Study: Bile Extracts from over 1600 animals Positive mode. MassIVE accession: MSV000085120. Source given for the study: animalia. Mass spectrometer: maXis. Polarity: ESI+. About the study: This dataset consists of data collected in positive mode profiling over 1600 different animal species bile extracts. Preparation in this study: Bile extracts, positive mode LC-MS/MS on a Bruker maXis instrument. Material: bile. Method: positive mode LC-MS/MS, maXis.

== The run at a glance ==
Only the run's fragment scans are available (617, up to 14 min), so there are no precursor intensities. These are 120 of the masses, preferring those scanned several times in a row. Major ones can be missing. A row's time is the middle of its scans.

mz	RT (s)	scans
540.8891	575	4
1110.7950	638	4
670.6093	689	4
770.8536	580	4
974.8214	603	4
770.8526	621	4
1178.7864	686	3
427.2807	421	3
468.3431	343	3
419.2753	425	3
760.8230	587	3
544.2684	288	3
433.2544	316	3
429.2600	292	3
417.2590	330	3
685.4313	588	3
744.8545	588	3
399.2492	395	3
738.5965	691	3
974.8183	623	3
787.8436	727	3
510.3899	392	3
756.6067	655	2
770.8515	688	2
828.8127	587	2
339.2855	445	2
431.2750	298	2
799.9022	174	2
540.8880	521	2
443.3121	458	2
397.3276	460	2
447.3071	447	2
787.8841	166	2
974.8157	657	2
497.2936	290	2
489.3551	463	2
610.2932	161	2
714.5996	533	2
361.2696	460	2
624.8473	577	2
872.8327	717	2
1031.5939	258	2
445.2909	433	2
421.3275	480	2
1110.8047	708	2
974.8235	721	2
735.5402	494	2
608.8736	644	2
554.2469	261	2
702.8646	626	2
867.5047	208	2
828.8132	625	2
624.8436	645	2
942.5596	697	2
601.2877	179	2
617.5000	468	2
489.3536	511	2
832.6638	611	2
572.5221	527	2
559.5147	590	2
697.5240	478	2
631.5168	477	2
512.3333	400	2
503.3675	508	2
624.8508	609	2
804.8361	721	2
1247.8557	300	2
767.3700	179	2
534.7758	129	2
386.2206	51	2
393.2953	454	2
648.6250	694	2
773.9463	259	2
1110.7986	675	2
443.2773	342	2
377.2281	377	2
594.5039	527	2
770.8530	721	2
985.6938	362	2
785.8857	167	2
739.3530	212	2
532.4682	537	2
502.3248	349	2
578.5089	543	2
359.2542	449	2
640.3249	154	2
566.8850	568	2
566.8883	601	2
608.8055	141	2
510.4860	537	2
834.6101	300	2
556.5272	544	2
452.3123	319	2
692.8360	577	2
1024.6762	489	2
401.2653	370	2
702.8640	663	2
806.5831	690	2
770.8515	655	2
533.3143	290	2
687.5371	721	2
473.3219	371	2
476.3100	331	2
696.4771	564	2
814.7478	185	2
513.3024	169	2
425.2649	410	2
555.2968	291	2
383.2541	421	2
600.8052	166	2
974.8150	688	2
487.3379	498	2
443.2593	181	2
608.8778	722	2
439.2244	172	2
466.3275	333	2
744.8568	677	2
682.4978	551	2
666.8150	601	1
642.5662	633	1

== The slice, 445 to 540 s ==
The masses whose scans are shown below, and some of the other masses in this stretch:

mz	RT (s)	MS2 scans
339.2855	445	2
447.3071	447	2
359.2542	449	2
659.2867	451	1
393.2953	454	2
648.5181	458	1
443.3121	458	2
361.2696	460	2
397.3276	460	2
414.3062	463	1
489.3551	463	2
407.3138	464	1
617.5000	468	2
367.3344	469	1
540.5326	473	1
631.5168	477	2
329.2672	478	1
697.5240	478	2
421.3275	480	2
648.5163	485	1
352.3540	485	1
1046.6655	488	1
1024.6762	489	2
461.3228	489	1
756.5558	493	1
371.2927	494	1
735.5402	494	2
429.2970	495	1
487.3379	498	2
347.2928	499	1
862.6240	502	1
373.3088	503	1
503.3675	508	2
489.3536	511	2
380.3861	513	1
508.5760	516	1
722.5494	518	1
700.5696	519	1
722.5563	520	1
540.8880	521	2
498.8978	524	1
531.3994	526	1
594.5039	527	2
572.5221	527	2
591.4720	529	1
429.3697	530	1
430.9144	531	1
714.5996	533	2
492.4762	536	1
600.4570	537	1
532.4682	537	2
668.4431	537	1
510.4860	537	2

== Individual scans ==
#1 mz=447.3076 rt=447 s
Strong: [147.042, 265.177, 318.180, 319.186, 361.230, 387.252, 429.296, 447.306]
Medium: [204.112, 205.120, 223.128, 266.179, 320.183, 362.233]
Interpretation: Best ion formula, uncertain: C25H44NaO5+. This ion alone may not settle the call. (p = 0.62).
Annotated peaks: m/z 447.306 C25H44NaO5+ precursor; m/z 429.296 C25H42NaO4+ (loss of H2O); m/z 387.252 C22H36NaO4+ (loss of C3H8O); m/z 319.186 C17H28NaO4+; m/z 265.177 C14H26NaO3+; m/z 205.120 C11H18NaO2+; m/z 147.042 C7H8NaO2+

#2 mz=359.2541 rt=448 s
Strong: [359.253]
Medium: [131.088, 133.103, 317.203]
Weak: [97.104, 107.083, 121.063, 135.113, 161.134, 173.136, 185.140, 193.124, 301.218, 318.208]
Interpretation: Best ion formula, uncertain: C21H36NaO3+. This scan alone may not settle the call.

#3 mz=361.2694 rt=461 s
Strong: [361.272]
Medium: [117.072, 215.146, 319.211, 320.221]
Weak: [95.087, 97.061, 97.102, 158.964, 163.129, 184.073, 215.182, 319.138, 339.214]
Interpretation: Best ion formula, uncertain: C23H37O3+. This scan alone may not settle the call.

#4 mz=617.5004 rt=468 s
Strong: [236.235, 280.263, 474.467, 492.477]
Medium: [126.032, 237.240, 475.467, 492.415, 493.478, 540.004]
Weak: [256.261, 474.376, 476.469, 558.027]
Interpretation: Ion C34H70N2O5P+, likely [M+H]+ of C34H69N2O5P; structure open. (p = 0.92). Class: Sphingolipids.
Annotated peaks: m/z 492.477 C32H62NO2+; m/z 492.415 C27H59NO4P+; m/z 474.467 C32H60NO+; m/z 474.376 C26H53NO4P+; m/z 280.263 C18H34NO+; m/z 126.032 C2H9NO3P+
Candidates for C34H69N2O5P [M+H]+, with the chance of each: CCCCCCCCCCCC=CC(O)C(COP(=O)(O)CCN)NC(=O)CCCCCCCCCCCCCCC (in silico), p=0.22; something else, p=0.78

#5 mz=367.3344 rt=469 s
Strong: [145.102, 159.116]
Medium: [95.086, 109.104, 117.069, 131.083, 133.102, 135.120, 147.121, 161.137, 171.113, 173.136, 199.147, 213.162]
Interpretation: Ion formula C27H43+; adduct and structure open. (p = 0.99). Class: Steroids and steroid derivatives.
Annotated peaks: m/z 213.162 C16H21+; m/z 199.147 C15H19+; m/z 159.116 C12H15+; m/z 145.102 C11H13+; m/z 133.102 C10H13+; m/z 117.069 C9H9+; m/z 95.086 C7H11+
Candidates, with the chance of each: Previtamin D3, CC1=C(C=CC2=CCCC3(C)C2CCC3C(C)CCCC(C)C)CC(O)CC1 as [M+H-H2O]+, p=0.06; CC(C)=CCCC(C)C1CCC2C3CC=C4C=CCCC4(C)C3CCC12C as [M+H]+, p=0.04; 7alpha-Hydroxycholesterol, CC(C)CCCC(C)C1CCC2C3C(O)C=C4CC(O)CCC4(C)C3CCC12C as [M+H-2H2O]+, p=0.03; something else, p=0.87

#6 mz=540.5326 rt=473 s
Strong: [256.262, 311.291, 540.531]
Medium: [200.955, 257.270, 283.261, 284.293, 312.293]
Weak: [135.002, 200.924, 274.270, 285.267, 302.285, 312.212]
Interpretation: Ion formula C34H70NO3+; adduct and structure open. (p = 0.99).
Annotated peaks: m/z 540.531 C34H70NO3+ precursor; m/z 284.293 C18H38NO+; m/z 283.261 C18H35O2+; m/z 256.262 C16H34NO+

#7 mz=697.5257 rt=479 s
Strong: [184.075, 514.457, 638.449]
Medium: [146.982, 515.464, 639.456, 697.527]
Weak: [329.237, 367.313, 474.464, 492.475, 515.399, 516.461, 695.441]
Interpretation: Ion C37H75N2NaO6P+, likely [M+Na]+ of C37H75N2O6P; structure open. (p = 0.97). Class: Sphingolipids.
Annotated peaks: m/z 697.527 C37H75N2NaO6P+ precursor; m/z 638.449 C34H66NNaO6P+ (loss of C3H9N); m/z 146.982 C2H5NaO4P+

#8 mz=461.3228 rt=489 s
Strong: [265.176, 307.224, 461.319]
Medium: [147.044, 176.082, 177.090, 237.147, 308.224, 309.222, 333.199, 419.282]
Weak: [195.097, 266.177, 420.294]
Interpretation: Best ion formula, uncertain: C26H46NaO5+. This ion alone may not settle the call. (p = 0.54).
Annotated peaks: m/z 461.319 C26H46NaO5+ precursor; m/z 265.176 C14H26NaO3+; m/z 147.044 C9H7O2+

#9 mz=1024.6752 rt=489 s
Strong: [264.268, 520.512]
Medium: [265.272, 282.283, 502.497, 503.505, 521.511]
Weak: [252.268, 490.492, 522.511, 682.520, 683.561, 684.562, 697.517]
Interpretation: Ion C52H98NO18+, likely [M+H]+ of C52H97NO18; structure open. Some main peaks are unassigned, so the spectrum may be mixed.

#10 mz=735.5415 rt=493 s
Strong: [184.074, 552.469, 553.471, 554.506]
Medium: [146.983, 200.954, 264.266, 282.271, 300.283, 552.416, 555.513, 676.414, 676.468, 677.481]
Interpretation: Best ion formula, uncertain: C42H76N2O6P+. (p = 0.59).
Annotated peaks: m/z 676.468 C39H67NO6P+ (loss of C3H9N); m/z 552.416 C32H59NO4P+; m/z 264.266 C18H34N+; m/z 146.983 C4H4O4P+

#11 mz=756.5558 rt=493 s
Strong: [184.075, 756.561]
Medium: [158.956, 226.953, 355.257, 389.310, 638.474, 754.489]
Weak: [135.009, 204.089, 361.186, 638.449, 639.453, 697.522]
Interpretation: Best ion formula, uncertain: C42H79NO8P+. (p = 0.59).
Annotated peaks: m/z 756.561 C42H79NO8P+ precursor; m/z 697.522 C40H74O7P+ (loss of C2H5NO); m/z 639.453 C40H64O4P+; m/z 204.089 C8H14NO5+

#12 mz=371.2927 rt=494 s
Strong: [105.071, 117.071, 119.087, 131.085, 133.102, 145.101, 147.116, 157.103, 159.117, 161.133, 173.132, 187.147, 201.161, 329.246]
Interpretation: Ion formula C25H39O2+; adduct and structure open. (p = 0.99).
Annotated peaks: m/z 329.246 C22H33O2+ (loss of C3H6); m/z 187.147 C14H19+; m/z 173.132 C13H17+; m/z 161.133 C12H17+; m/z 159.117 C12H15+; m/z 157.103 C12H13+; m/z 147.116 C11H15+; m/z 145.101 C11H13+; m/z 133.102 C10H13+; m/z 131.085 C10H11+; m/z 119.087 C9H11+; m/z 117.071 C9H9+; m/z 105.071 C8H9+

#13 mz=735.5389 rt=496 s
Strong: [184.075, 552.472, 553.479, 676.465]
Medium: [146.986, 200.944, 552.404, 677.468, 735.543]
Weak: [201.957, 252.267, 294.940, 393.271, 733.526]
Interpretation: A weak lead: SM 35:3;O2, C40H77N2O6P, [M+Na]+. (p = 0.59).
Annotated peaks: m/z 735.543 C40H77N2NaO6P+ precursor; m/z 676.465 C37H68NNaO6P+ (loss of C3H9N); m/z 252.267 C17H34N+; m/z 146.986 C4H4O4P+

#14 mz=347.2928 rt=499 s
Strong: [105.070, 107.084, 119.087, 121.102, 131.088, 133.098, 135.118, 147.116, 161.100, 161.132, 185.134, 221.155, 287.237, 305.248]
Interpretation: A weak lead: FA 20:4 ester of isopropanol, C23H38O2, [M+H]+. (p = 0.54).
Annotated peaks: m/z 305.248 C20H33O2+ (loss of C3H6); m/z 287.237 C20H31O+ (loss of C3H8O); m/z 221.155 C14H21O2+; m/z 185.134 C14H17+; m/z 161.132 C12H17+; m/z 147.116 C11H15+; m/z 135.118 C10H15+; m/z 121.102 C9H13+; m/z 119.087 C9H11+; m/z 107.084 C8H11+; m/z 105.070 C8H9+

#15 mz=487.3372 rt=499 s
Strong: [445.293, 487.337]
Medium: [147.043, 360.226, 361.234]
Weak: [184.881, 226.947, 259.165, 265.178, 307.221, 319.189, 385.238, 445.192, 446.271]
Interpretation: Ranked ion formulas (unconfirmed): C25H47N2O7+, score 0.14. Precursor loses C3H6 to 445.293.

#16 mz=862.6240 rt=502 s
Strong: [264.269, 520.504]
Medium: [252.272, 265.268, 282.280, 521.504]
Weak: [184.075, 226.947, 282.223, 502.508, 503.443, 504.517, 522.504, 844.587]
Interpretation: Level 3: C46H87NO13 | [M+H]+ | Hex2Cer 18:1;O2/16:0 or isomer. Double-bond positions are not determined. Belongs to dihexosylceramide.
Annotated peaks: m/z 504.517 C34H66NO+; m/z 282.280 C18H36NO+; m/z 264.269 C18H34N+

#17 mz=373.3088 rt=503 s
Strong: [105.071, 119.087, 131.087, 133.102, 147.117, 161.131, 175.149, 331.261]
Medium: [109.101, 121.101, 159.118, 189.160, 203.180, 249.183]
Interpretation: A weak lead: FA 22:5 ester of isopropanol, C25H40O2, [M+H]+. (p = 0.62).
Annotated peaks: m/z 331.261 C22H35O2+ (loss of C3H6); m/z 249.183 C16H25O2+; m/z 203.180 C15H23+; m/z 175.149 C13H19+; m/z 161.131 C12H17+; m/z 159.118 C12H15+; m/z 147.117 C11H15+; m/z 133.102 C10H13+; m/z 131.087 C10H11+; m/z 121.101 C9H13+; m/z 119.087 C9H11+; m/z 109.101 C8H13+; m/z 105.071 C8H9+

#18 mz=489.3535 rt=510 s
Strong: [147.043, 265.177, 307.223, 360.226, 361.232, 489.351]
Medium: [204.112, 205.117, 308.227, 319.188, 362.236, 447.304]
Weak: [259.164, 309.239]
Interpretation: Best ion formula, uncertain: C28H50NaO5+. This spectrum alone may not be enough to confirm it. (p = 0.59).
Annotated peaks: m/z 447.304 C25H44NaO5+ (loss of C3H6); m/z 361.232 C20H34NaO4+; m/z 319.188 C17H28NaO4+; m/z 309.239 C17H34NaO3+; m/z 307.223 C17H32NaO3+; m/z 265.177 C14H26NaO3+

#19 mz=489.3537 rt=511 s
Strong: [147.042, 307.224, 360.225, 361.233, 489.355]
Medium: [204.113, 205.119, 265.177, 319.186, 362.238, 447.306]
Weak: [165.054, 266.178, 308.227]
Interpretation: Best ion formula, uncertain: C28H50NaO5+. This spectrum alone may not be enough to confirm it. (p = 0.70).
Annotated peaks: m/z 489.355 C28H50NaO5+ precursor; m/z 447.306 C25H44NaO5+ (loss of C3H6); m/z 361.233 C20H34NaO4+; m/z 319.186 C17H28NaO4+; m/z 265.177 C14H26NaO3+; m/z 205.119 C11H18NaO2+; m/z 147.042 C7H8NaO2+

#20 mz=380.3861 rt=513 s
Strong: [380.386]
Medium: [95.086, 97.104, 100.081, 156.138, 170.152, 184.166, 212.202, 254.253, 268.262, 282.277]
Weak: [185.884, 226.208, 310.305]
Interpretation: Ion C25H50NO+, likely [M+H]+ of C25H49NO; structure open.

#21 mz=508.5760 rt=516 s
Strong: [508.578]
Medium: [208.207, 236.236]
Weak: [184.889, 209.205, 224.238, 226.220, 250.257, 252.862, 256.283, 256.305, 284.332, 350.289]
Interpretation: Best ion formula, uncertain: C35H74N+. This scan alone may not settle the call.

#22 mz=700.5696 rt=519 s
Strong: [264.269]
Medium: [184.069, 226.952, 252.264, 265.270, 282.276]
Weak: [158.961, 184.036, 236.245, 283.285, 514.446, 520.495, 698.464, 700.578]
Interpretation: Fragments are those of a hexosylceramide. Mass fits HexCer 18:1;O2/16:0, C40H77NO8, as [M+H]+. Double-bond positions are not determined.
Annotated peaks: m/z 700.578 C40H78NO8+ precursor; m/z 514.446 C30H60NO5+; m/z 264.269 C18H34N+

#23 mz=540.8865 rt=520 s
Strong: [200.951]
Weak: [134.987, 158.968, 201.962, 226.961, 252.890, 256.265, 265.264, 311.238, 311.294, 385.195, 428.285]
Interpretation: Reads as inorganic or metal-containing ion. (p = 0.80)

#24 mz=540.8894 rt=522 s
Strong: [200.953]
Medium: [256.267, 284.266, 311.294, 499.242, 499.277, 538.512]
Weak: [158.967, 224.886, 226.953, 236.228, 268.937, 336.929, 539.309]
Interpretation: Reads as inorganic or metal-containing ion. (p = 0.80)

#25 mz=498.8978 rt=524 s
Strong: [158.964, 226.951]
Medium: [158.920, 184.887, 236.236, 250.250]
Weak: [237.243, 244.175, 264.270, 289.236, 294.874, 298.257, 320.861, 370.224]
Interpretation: Reads as salt cluster ion. (p = 0.80)

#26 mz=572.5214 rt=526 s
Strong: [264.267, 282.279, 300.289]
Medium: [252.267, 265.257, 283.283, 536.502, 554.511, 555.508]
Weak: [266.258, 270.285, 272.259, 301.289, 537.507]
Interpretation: Ion C34H70NO5+, likely [M+H]+ of C34H69NO5; structure open. (p = 0.97).
Annotated peaks: m/z 554.511 C34H68NO4+ (loss of H2O); m/z 536.502 C34H66NO3+ (loss of 2 H2O); m/z 300.289 C18H38NO2+; m/z 282.279 C18H36NO+; m/z 272.259 C16H34NO2+; m/z 264.267 C18H34N+; m/z 252.267 C17H34N+

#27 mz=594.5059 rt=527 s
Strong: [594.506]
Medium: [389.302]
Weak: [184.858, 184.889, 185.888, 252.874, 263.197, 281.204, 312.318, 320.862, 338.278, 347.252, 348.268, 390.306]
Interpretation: Appears at about the same time as scan 26, and the two masses fit one molecule, C34H69NO5, as [M+H]+ there and [M+Na]+ here. That would make the ion C34H69NNaO5+.

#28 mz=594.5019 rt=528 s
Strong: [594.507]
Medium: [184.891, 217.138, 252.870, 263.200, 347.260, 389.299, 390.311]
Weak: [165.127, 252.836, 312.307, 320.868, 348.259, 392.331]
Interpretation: Elutes with scan 26, and together they fit one molecule, C34H69NO5, as [M+H]+ there and [M+Na]+ here. So this ion is probably C34H69NNaO5+.

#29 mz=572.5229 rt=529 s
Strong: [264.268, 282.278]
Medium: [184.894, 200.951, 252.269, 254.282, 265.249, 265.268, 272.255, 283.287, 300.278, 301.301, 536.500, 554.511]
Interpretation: Best ion formula, uncertain: C34H70NO5+. (p = 0.84).
Annotated peaks: m/z 554.511 C34H68NO4+ (loss of H2O); m/z 536.500 C34H66NO3+ (loss of 2 H2O); m/z 282.278 C18H36NO+; m/z 264.268 C18H34N+; m/z 254.282 C17H36N+; m/z 252.269 C17H34N+

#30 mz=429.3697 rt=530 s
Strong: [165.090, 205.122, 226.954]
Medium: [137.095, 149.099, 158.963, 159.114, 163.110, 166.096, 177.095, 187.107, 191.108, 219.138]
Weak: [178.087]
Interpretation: Best ion formula, uncertain: C29H49O2+. (p = 0.78).
Annotated peaks: m/z 219.138 C14H19O2+; m/z 205.122 C13H17O2+; m/z 191.108 C12H15O2+; m/z 165.090 C10H13O2+; m/z 137.095 C9H13O+

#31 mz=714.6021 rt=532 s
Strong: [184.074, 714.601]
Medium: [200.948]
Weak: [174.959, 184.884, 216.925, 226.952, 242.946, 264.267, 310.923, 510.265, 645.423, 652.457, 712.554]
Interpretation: Ranked ion formulas (unconfirmed): C45H80NO5+, score 0.21.

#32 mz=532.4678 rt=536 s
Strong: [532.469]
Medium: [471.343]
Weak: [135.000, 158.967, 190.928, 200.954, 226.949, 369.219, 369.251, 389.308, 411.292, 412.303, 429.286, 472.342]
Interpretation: Best ion formula, uncertain: C34H62NO3+. This scan alone may not settle the call.

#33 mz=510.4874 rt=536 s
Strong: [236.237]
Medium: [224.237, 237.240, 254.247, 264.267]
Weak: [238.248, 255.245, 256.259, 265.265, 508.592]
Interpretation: Probably Cer 32:1;O2, C32H63NO3, as [M+H]+. (p = 0.84).
Annotated peaks: m/z 264.267 C18H34N+; m/z 254.247 C16H32NO+; m/z 236.237 C16H30N+; m/z 224.237 C15H30N+

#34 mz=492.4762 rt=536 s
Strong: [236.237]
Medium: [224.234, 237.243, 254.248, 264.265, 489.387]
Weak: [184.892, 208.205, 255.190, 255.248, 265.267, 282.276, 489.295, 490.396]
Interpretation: Appears at about the same time as scan 33, and the two masses fit one molecule, C32H63NO3, as [M+H]+ there and [M+H-H2O]+ here. A weak lead: Cer 32:1;O2, C32H63NO3, [M+H-H2O]+. This ion alone may not settle the call. (p = 0.53).
Annotated peaks: m/z 254.248 C16H32NO+; m/z 236.237 C16H30N+; m/z 208.205 C14H26N+

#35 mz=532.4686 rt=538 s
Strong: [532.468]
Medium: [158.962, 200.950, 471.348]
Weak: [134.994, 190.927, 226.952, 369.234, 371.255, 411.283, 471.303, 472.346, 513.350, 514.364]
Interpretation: Elutes with scan 33, and the two masses fit one molecule, C32H63NO3, as [M+H]+ there and [M+Na]+ here. From this scan alone: Best ion formula, uncertain: C34H62NO3+. This scan alone may not settle the call.

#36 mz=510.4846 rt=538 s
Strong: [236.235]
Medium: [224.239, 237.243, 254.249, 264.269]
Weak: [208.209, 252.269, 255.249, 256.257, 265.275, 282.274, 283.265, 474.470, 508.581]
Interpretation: Probably Cer 32:1;O2, C32H63NO3, as [M+H]+. (p = 0.82).
Annotated peaks: m/z 283.265 C18H35O2+; m/z 264.269 C18H34N+; m/z 254.249 C16H32NO+; m/z 236.235 C16H30N+; m/z 224.239 C15H30N+

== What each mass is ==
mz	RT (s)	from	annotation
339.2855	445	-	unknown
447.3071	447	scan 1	tentatively C25H44NaO5+
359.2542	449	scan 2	tentatively C21H36NaO3+
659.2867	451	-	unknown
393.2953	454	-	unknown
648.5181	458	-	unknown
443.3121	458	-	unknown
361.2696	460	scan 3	tentatively C23H37O3+
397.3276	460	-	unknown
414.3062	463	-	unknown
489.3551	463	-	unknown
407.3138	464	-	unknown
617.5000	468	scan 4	probably C34H69N2O5P [M+H]+
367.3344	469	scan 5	C27H43+
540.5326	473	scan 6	C34H70NO3+
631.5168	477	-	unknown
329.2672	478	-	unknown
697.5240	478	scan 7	probably C37H75N2O6P [M+Na]+
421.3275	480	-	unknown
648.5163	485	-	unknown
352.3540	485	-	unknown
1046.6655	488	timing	probably [M+Na]+ of the molecule that gives 1024.6762 (C52H97NO18)
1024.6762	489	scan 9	probably C52H97NO18 [M+H]+ (the spectrum may be mixed)
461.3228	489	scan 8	tentatively C26H46NaO5+
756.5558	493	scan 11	tentatively C42H79NO8P+
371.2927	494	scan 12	C25H39O2+
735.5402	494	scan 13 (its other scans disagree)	tentatively SM 35:3;O2, C40H77N2O6P [M+Na]+
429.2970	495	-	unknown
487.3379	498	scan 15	unknown
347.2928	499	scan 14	tentatively FA 20:4 ester of isopropanol, C23H38O2 [M+H]+
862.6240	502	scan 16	tentatively Hex2Cer 18:1;O2/16:0 or an isomer, C46H87NO13 [M+H]+
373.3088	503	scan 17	tentatively FA 22:5 ester of isopropanol, C25H40O2 [M+H]+
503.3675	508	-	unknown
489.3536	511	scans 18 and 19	tentatively C28H50NaO5+
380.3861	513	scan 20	probably C25H49NO [M+H]+
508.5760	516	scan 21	tentatively C35H74N+
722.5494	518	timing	probably [M+Na]+ of the molecule that gives 700.5696 (HexCer 18:1;O2/16:0)
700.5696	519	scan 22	HexCer 18:1;O2/16:0, C40H77NO8 [M+H]+
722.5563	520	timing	probably [M+Na]+ of the molecule that gives 700.5696 (HexCer 18:1;O2/16:0)
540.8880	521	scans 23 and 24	probably an inorganic or metal-containing ion
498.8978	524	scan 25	probably a salt cluster ion
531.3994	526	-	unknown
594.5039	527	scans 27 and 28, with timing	probably [M+Na]+ of the molecule that gives 572.5221 (C34H69NO5)
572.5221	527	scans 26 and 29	probably C34H69NO5 [M+H]+
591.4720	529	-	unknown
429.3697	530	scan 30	tentatively C29H49O2+
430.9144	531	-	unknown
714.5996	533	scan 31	unknown
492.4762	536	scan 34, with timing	probably [M+H-H2O]+ of the molecule that gives 510.4860 (likely Cer 32:1;O2)
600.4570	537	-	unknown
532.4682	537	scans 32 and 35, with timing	tentatively C34H62NO3+, though it may just be [M+Na]+ of the molecule that gives 510.4860 (likely Cer 32:1;O2)
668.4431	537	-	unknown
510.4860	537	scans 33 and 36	likely Cer 32:1;O2, C32H63NO3 [M+H]+

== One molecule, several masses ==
- At 489 s, 2 masses probably come from one molecule, C52H97NO18: 1024.6762 [M+H]+ and 1046.6655 [M+Na]+.
- At 519 s, 3 masses probably come from one molecule, HexCer 18:1;O2/16:0 (C40H77NO8): 700.5696 [M+H]+, 722.5494 [M+Na]+ and 722.5563 [M+Na]+.
- At 527 s, 2 masses probably come from one molecule, C34H69NO5: 572.5221 [M+H]+ and 594.5039 [M+Na]+.
- At 537 s, 2 masses probably come from one molecule, likely Cer 32:1;O2 (C32H63NO3): 510.4860 [M+H]+ and 492.4762 [M+H-H2O]+.